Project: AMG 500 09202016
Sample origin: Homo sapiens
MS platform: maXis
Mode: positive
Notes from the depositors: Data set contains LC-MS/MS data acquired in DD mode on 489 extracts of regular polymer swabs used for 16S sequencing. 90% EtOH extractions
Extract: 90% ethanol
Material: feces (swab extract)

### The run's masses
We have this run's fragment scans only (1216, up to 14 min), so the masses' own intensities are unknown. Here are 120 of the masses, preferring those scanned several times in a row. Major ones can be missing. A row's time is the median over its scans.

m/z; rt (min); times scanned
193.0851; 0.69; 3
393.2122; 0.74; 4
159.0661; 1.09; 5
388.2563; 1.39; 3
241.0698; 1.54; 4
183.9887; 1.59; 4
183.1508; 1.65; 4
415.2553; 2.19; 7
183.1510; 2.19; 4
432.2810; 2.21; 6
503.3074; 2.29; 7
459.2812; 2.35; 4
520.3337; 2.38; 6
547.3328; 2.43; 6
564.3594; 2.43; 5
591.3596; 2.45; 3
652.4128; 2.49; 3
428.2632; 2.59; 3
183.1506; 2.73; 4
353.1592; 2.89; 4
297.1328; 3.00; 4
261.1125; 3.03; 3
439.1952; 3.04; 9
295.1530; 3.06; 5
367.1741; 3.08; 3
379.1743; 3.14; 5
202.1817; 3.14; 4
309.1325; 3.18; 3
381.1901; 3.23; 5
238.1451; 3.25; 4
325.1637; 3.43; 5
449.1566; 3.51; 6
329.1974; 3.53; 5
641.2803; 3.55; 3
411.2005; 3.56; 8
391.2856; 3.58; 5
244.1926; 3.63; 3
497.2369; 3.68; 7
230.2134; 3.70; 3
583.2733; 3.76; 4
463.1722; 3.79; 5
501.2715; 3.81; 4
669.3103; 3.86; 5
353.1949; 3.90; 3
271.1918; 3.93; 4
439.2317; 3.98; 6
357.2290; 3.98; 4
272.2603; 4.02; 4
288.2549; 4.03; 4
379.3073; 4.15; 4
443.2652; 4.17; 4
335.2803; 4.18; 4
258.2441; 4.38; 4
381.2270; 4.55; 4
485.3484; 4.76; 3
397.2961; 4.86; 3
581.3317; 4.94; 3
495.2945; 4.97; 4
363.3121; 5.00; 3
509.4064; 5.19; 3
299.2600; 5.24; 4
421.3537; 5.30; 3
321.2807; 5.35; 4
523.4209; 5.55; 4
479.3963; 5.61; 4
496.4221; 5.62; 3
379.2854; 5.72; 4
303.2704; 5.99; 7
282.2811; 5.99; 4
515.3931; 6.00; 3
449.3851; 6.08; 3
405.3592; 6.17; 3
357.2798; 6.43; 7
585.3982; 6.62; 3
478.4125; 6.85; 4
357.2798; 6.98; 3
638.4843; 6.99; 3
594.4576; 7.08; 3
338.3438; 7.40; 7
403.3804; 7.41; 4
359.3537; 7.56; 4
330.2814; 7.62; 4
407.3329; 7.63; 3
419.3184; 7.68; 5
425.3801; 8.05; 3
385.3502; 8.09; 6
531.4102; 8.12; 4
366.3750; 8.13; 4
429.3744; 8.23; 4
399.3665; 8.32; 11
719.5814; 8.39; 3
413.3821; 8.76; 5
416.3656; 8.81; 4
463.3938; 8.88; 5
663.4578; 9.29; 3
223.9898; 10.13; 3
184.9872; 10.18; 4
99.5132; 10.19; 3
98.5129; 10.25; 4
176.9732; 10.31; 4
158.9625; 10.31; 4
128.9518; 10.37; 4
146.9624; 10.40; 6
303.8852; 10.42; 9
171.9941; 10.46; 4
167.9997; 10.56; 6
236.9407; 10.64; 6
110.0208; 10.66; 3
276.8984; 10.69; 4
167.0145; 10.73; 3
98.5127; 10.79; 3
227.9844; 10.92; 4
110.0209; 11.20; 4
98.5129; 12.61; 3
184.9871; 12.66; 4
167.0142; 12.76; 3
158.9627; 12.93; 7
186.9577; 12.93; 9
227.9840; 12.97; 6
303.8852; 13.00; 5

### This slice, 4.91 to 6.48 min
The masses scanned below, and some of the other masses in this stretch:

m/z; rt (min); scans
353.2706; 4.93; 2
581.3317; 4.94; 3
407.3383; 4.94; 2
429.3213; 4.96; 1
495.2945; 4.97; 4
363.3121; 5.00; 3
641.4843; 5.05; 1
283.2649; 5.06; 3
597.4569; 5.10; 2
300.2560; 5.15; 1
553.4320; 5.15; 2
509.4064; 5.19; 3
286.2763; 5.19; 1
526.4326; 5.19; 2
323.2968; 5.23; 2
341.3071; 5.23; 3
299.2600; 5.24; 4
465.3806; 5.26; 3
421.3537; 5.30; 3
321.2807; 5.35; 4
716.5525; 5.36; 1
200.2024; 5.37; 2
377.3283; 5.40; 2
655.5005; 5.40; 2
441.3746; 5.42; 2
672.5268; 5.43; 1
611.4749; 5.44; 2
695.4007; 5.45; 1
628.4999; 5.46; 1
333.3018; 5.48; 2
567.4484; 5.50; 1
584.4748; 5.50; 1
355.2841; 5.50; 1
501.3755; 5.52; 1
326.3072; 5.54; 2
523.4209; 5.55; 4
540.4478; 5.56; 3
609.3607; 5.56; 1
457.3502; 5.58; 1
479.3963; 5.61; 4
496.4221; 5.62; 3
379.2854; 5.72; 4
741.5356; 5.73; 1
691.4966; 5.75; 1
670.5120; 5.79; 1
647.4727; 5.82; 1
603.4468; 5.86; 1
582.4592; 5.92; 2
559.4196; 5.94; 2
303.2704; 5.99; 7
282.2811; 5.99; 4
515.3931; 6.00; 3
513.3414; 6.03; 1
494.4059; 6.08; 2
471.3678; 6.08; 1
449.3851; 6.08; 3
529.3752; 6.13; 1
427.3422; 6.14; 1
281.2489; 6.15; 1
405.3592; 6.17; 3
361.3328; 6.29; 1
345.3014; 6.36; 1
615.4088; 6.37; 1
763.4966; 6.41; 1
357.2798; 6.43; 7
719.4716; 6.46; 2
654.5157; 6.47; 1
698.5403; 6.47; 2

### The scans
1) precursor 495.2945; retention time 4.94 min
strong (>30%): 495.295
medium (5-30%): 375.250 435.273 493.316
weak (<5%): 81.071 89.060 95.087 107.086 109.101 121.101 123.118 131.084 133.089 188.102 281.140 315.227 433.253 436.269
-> Ion formula probably C25H44NaO8+. This scan alone may not settle the call.
Fragment ions:
495.295 = C25H44NaO8+ precursor
433.253 = C23H38NaO6+
375.250 = C21H36NaO4+
281.140 = C15H21O5+
123.118 = C9H15+
121.101 = C9H13+
109.101 = C8H13+
107.086 = C8H11+
89.060 = C4H9O2+
81.071 = C6H9+

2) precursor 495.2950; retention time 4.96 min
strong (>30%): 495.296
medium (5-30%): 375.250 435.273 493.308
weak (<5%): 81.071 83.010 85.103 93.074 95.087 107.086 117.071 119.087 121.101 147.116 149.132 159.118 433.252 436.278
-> Precursor loses C2H4O2 to 435.273. Low-mass fragments fit 159.118 C12H15+, 149.132 C11H17+, 121.101 C9H13+, 107.086 C8H11+, 81.071 C6H9+.

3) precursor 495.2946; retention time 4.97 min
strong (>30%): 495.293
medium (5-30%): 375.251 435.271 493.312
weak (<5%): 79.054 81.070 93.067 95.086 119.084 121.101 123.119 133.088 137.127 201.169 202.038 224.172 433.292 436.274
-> Ion formula probably C25H44NaO8+. This scan alone may not settle the call.
Fragment ions:
495.293 = C25H44NaO8+ precursor
435.271 = C23H40NaO6+
433.292 = C24H42NaO5+
121.101 = C9H13+
95.086 = C7H11+
81.070 = C6H9+
79.054 = C6H7+

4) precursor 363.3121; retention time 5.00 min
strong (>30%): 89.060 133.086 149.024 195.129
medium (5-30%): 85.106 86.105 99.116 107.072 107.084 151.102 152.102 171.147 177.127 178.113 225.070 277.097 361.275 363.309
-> Tentatively 3,6,9,12-Tetraoxatetracosan-1-ol, CCCCCCCCCCCCOCCOCCOCCOCCO or a related isomer (C20H42O5, [M+H]+).
Structure candidates for C20H42O5 [M+H]+, most likely first:
3,6,9,12-Tetraoxatetracosan-1-ol, CCCCCCCCCCCCOCCOCCOCCOCCO: 0.15
1-[2-[2-[2-(2-pentoxyethoxy)ethoxy]ethoxy]ethoxy]heptane, CCCCCCCOCCOCCOCCOCCOCCCCC: 0.04
none of these: 0.81
Fragment ions:
363.309 = C20H43O5+ precursor
177.127 = C12H17O+
107.084 = C8H11+
99.116 = C7H15+

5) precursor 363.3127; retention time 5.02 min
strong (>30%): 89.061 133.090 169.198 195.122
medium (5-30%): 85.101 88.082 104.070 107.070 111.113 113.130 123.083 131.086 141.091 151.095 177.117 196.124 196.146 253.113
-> Ion formula probably C20H43O5+. This scan alone may not settle the call.

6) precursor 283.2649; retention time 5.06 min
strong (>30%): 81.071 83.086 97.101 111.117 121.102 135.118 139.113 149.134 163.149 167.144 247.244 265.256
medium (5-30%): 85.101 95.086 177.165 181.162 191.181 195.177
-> Composition C18H35O2+; not identified further. This scan alone may not settle the call.

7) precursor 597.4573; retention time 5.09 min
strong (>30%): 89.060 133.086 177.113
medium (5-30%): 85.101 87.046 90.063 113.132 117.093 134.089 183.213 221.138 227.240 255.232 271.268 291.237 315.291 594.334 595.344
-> C31H65O10+; most likely C31H64O10 as [M+H]+. No structure assigned. This scan alone may not settle the call.
Structure candidates for C31H64O10 [M+H]+, most likely first:
CCCCCCCCCCCCCOCCOCCOCCOCCOCCOCCOCCOCCOCCO: 0.23
CC(C)CCCCCCCCCCOCCOCCOCCOCCOCCOCCOCCOCCOCCO: 0.04
CCCCCCCCCCC(C)COCCOCCOCCOCCOCCOCCOCCOCCOCCO: 0.03
none of these: 0.70
Fragment ions:
315.291 = C19H39O3+
255.232 = C16H31O2+
221.138 = C10H21O5+
133.086 = C6H13O3+
113.132 = C8H17+
89.060 = C4H9O2+
85.101 = C6H13+

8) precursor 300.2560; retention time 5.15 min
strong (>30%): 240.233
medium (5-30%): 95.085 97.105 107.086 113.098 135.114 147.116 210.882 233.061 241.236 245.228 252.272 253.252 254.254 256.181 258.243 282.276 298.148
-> Low-mass fragments fit 95.085 C7H11+.

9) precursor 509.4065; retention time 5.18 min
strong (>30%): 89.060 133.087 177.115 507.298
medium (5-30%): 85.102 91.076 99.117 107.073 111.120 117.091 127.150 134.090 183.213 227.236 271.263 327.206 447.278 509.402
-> Ion formula probably C27H57O8+. This scan alone may not settle the call.

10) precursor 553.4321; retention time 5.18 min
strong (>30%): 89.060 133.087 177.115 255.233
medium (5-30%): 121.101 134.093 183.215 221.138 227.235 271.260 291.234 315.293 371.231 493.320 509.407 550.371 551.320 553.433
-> Composition C29H61O9+; not identified further. This scan alone may not settle the call.

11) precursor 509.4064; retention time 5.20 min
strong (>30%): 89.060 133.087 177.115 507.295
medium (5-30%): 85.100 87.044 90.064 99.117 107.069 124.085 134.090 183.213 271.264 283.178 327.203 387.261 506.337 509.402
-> Ion formula probably C27H57O8+. This scan alone may not settle the call.

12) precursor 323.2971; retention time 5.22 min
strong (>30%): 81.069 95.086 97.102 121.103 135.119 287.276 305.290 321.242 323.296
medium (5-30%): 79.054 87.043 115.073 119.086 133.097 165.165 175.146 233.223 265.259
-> Precursor loses 2 H2O to 287.276. Low-mass fragments fit 119.086 C9H11+, 97.102 C7H13+, 95.086 C7H11+, 87.043 C4H7O2+, 79.054 C6H7+.

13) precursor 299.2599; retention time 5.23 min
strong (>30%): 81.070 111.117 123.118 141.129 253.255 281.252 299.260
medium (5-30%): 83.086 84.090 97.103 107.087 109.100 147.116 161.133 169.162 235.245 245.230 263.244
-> Precursor loses CH2O2 to 253.255. Low-mass fragments fit 123.118 C9H15+, 111.117 C8H15+, 83.086 C6H11+, 81.070 C6H9+.

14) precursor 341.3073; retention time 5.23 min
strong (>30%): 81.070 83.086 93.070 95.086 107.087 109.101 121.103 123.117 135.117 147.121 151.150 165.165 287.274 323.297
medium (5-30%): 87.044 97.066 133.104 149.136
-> Composition C21H41O3+; not identified further. Possibly formed in the source.

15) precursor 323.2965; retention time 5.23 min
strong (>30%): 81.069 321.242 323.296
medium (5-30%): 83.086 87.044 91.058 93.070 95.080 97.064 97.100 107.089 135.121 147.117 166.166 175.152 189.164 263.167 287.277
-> Composition C21H39O2+; not identified further. This scan alone may not settle the call.

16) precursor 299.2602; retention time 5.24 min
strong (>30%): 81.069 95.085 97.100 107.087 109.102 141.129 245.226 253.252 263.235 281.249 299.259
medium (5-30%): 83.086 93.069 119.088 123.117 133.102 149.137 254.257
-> C18H35O3+; most likely C18H34O3 as [M+H]+. No structure assigned.
Structure candidates for C18H34O3 [M+H]+, most likely first:
10-Oxooctadecanoic acid, CCCCCCCCC(=O)CCCCCCCCC(=O)O: 0.25
FA 18:1+1O, CCCCCCCCC1OC1CCCCCCCC(=O)O: 0.05
none of these: 0.70
Fragment ions:
299.259 = C18H35O3+ precursor
263.235 = C18H31O+
253.252 = C17H33O+
245.226 = C18H29+
133.102 = C10H13+
123.117 = C9H15+
109.102 = C8H13+
97.100 = C7H13+
95.085 = C7H11+
93.069 = C7H9+
83.086 = C6H11+
81.069 = C6H9+

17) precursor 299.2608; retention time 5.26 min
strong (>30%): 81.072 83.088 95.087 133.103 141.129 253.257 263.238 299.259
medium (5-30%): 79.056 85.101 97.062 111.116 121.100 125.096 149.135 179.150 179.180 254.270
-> Low-mass fragments fit 85.101 C6H13+.

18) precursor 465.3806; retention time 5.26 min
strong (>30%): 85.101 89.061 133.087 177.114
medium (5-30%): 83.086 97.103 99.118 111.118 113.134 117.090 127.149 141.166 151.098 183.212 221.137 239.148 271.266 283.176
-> C25H53O7+; most likely C25H52O7 as [M+H]+. No structure assigned. This scan alone may not settle the call.
Fragment ions:
283.176 = C12H27O7+
239.148 = C10H23O6+
127.149 = C9H19+
117.090 = C6H13O2+
99.118 = C7H15+
85.101 = C6H13+
83.086 = C6H11+

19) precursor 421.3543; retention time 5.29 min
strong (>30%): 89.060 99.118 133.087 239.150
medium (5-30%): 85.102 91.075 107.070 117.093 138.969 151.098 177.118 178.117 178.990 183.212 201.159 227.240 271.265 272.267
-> Composition C23H49O6+; not identified further. This scan alone may not settle the call.

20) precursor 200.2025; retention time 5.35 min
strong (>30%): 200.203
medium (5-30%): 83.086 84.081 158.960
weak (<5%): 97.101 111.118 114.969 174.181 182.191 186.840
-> Precursor loses H2O to 182.191. Low-mass fragments fit 111.118 C8H15+, 97.101 C7H13+, 84.081 C5H10N+, 83.086 C6H11+. Often a marker: 84.081 (lysine or pipecolate immonium); isomers are possible.

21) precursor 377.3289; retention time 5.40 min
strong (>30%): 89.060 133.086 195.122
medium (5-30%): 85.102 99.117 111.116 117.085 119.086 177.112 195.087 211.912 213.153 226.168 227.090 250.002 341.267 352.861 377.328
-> C21H45O5+; most likely C21H44O5 as [M+H]+. No structure assigned. This scan alone may not settle the call.
Structure candidates for C21H44O5 [M+H]+, most likely first:
2-[2-[2-(2-tridecoxyethoxy)ethoxy]ethoxy]ethanol, CCCCCCCCCCCCCOCCOCCOCCOCCO: 0.28
2-[2-[2-[2-(11-methyldodecoxy)ethoxy]ethoxy]ethoxy]ethanol, CC(C)CCCCCCCCCCOCCOCCOCCOCCO: 0.03
none of these: 0.69
Fragment ions:
377.328 = C21H45O5+ precursor
195.122 = C8H19O5+
119.086 = C9H11+
111.116 = C8H15+
99.117 = C7H15+

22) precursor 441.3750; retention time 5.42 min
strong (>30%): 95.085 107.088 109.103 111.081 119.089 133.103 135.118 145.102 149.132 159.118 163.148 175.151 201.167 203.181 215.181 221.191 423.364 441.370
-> Composition C30H49O2+; not identified further. This scan alone may not settle the call.

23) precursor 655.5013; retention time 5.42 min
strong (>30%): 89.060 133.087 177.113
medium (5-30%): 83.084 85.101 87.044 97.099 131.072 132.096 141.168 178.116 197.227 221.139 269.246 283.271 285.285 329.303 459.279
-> C34H71O11+; most likely C34H70O11 as [M+H]+. No structure assigned. This scan alone may not settle the call.
Structure candidates for C34H70O11 [M+H]+, most likely first:
CCCCCCCCCCCCCCOCCOCCOCCOCCOCCOCCOCCOCCOCCOCCO: 0.42
none of these: 0.58
Fragment ions:
459.279 = C20H43O11+
329.303 = C20H41O3+
269.246 = C17H33O2+
221.139 = C10H21O5+
177.113 = C8H17O4+
89.060 = C4H9O2+
87.044 = C4H7O2+
85.101 = C6H13+

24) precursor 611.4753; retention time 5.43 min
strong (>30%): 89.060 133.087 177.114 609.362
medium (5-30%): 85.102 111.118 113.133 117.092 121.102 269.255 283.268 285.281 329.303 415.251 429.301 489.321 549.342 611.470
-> Low-mass fragments fit 133.087 C6H13O3+, 117.092 C6H13O2+, 113.133 C8H17+, 89.060 C4H9O2+. Often a marker: 133.087 (polyethylene glycol unit), 89.060 (polyethylene glycol unit); isomers are possible.

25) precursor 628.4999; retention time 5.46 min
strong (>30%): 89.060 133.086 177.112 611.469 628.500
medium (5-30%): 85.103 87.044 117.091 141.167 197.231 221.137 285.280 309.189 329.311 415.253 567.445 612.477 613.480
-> Tentatively CCCCCCCCCCCCCCOCCOCCOCCOCCOCCOCCOCCOCCOCCO or a related isomer (C32H66O10, [M+NH4]+).
Structure candidates for C32H66O10 [M+NH4]+, most likely first:
CCCCCCCCCCCCCCOCCOCCOCCOCCOCCOCCOCCOCCOCCO: 0.44
none of these: 0.56
Fragment ions:
628.500 = C32H70NO10+ precursor
611.469 = C32H67O10+
567.445 = C30H63O9+
415.253 = C18H39O10+
309.189 = C14H29O7+
285.280 = C18H37O2+
221.137 = C10H21O5+
177.112 = C8H17O4+
133.086 = C6H13O3+
117.091 = C6H13O2+
89.060 = C4H9O2+
87.044 = C4H7O2+

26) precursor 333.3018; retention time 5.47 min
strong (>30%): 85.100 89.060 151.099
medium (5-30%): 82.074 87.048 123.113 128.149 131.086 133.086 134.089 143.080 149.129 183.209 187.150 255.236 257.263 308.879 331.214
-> Ion formula probably C19H41O4+.
Structure candidates for C19H40O4 [M+H]+, most likely first:
2-[2-(2-tridecoxyethoxy)ethoxy]ethanol, CCCCCCCCCCCCCOCCOCCOCCO: 0.39
none of these: 0.61
Fragment ions:
183.209 = C13H27+
85.100 = C6H13+

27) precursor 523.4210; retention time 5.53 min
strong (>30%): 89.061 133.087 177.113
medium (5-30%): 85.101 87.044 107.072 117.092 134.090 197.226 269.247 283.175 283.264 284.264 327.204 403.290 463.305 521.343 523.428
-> Composition C28H59O8+; not identified further. This scan alone may not settle the call.

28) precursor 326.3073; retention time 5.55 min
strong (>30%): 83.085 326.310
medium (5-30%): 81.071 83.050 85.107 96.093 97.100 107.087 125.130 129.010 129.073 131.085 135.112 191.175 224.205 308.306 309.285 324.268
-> Low-mass fragments fit 97.100 C7H13+, 83.085 C6H11+, 81.071 C6H9+.

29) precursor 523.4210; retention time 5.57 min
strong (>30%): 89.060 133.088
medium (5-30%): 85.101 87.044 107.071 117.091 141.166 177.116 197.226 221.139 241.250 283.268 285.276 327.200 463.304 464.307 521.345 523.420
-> Composition C28H59O8+; not identified further. This scan alone may not settle the call.

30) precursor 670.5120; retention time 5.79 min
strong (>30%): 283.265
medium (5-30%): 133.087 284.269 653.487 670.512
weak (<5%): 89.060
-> C34H72NO11+; most likely C34H68O11 as [M+NH4]+. No structure assigned.

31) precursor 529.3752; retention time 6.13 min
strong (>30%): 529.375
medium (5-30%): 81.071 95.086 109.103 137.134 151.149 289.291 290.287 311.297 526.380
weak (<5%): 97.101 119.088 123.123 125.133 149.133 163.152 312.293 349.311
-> Precursor loses C6H12O6 to 349.311. Low-mass fragments fit 149.133 C11H17+, 125.133 C9H17+, 97.101 C7H13+, 95.086 C7H11+, 81.071 C6H9+.

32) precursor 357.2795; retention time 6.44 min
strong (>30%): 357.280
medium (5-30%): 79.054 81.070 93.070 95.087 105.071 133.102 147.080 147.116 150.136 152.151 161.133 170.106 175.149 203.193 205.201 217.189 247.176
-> Composition C24H37O2+; not identified further.

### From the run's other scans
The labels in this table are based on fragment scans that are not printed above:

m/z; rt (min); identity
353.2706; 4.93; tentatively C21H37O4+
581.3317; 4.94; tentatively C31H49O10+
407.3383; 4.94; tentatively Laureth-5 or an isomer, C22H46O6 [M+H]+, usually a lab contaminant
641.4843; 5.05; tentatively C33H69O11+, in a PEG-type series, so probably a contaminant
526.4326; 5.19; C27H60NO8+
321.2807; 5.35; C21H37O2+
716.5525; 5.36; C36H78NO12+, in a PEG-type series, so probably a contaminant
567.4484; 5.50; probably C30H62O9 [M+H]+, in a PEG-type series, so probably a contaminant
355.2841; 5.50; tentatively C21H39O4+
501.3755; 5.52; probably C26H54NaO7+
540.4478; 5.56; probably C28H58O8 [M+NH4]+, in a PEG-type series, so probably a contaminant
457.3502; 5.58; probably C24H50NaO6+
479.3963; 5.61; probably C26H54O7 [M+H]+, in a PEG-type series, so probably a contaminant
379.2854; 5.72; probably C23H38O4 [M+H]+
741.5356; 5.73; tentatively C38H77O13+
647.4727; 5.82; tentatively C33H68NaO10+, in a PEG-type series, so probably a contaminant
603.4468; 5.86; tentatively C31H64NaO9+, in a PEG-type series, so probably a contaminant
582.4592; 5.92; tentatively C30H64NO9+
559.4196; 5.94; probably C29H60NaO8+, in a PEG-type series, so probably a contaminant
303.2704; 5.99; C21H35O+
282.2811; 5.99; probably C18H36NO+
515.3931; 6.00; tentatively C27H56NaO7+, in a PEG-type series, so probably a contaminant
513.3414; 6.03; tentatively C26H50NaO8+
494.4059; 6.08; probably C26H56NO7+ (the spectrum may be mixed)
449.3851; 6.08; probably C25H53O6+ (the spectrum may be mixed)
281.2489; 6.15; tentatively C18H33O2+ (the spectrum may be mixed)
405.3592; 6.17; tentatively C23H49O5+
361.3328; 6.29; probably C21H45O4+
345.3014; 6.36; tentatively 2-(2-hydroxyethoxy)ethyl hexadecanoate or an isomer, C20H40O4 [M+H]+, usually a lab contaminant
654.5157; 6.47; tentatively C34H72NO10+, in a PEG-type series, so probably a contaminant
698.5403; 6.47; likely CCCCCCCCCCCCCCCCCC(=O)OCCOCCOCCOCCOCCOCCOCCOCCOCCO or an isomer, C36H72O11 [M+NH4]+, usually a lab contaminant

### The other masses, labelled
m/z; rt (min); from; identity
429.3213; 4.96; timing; probably [M+Na]+ of the molecule that gives 407.3383 (tentatively Laureth-5 or an isomer), usually a lab contaminant
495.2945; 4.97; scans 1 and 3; tentatively C25H44NaO8+
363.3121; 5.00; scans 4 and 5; tentatively 3,6,9,12-Tetraoxatetracosan-1-ol or an isomer, C20H42O5 [M+H]+, usually a lab contaminant
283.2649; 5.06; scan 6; probably C18H35O2+
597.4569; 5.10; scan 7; probably C31H64O10 [M+H]+, in a PEG-type series, so probably a contaminant
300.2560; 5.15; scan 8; no label
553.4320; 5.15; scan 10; probably C29H61O9+, in a PEG-type series, so probably a contaminant
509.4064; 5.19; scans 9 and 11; tentatively C27H57O8+, in a PEG-type series, so probably a contaminant
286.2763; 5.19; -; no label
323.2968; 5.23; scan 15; probably C21H39O2+
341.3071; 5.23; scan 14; probably C21H41O3+
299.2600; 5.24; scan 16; probably C18H34O3 [M+H]+
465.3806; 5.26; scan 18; probably C25H52O7 [M+H]+, in a PEG-type series, so probably a contaminant
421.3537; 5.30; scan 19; probably C23H49O6+, in a PEG-type series, so probably a contaminant
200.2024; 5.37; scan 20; no label
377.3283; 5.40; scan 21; probably C21H44O5 [M+H]+, in a PEG-type series, so probably a contaminant
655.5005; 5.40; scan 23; probably C34H70O11 [M+H]+, in a PEG-type series, so probably a contaminant
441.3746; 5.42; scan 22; probably C30H49O2+
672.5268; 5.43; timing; probably [M+NH4]+ of the molecule that gives 655.5005 (C34H70O11), in a PEG-type series, so probably a contaminant
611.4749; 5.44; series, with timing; probably [M+H]+ of the molecule that gives 628.4999 (tentatively CCCCCCCCCCCCCCOCCOCCOCCOCCOCCOCCOCCOCCOCCO or an isomer), usually a lab contaminant
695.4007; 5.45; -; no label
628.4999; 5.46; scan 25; tentatively CCCCCCCCCCCCCCOCCOCCOCCOCCOCCOCCOCCOCCOCCO or an isomer, C32H66O10 [M+NH4]+, usually a lab contaminant
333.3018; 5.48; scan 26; tentatively C19H41O4+, in a PEG-type series, so probably a contaminant
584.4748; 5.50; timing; probably [M+NH4]+ of the molecule that gives 567.4484 (C30H62O9), in a PEG-type series, so probably a contaminant
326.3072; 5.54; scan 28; no label
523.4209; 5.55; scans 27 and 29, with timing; probably [M+H]+ of the molecule that gives 540.4478 (C28H58O8), in a PEG-type series, so probably a contaminant
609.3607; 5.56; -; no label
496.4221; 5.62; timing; probably [M+NH4]+ of the molecule that gives 479.3963 (C26H54O7), in a PEG-type series, so probably a contaminant
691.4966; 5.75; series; probably an ethoxylated polymer, in a series with steps of C2H4O
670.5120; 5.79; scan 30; probably C34H68O11 [M+NH4]+
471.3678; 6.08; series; probably an ethoxylated polymer, in a series with steps of C2H4O
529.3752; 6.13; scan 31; no label
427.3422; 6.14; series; probably an ethoxylated polymer, in a series with steps of C2H4O
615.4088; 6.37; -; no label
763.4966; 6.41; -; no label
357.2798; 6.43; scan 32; probably C24H37O2+
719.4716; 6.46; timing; probably [M+K]+ of the molecule that gives 698.5403 (C36H72O11), usually a lab contaminant

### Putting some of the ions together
- At 4.94 min, 2 masses probably come from one molecule, tentatively Laureth-5 or an isomer (C22H46O6), usually a lab contaminant: 407.3383 [M+H]+ and 429.3213 [M+Na]+.
- At 5.40 min, 2 masses probably come from one molecule, C34H70O11, in a PEG-type series, so probably a contaminant: 655.5005 [M+H]+ and 672.5268 [M+NH4]+.
- At 5.46 min, 2 masses probably come from one molecule, tentatively CCCCCCCCCCCCCCOCCOCCOCCOCCOCCOCCOCCOCCOCCO or an isomer (C32H66O10), usually a lab contaminant: 628.4999 [M+NH4]+ and 611.4749 [M+H]+.
- At 5.50 min, 2 masses probably come from one molecule, C30H62O9, in a PEG-type series, so probably a contaminant: 567.4484 [M+H]+ and 584.4748 [M+NH4]+.
- At 5.56 min, 2 masses probably come from one molecule, C28H58O8, in a PEG-type series, so probably a contaminant: 540.4478 [M+NH4]+ and 523.4209 [M+H]+.
- At 5.61 min, 2 masses probably come from one molecule, C26H54O7, in a PEG-type series, so probably a contaminant: 479.3963 [M+H]+ and 496.4221 [M+NH4]+.
- At 6.47 min, 2 masses probably come from one molecule, likely CCCCCCCCCCCCCCCCCC(=O)OCCOCCOCCOCCOCCOCCOCCOCCOCCO or an isomer (C36H72O11), usually a lab contaminant: 698.5403 [M+NH4]+ and 719.4716 [M+K]+.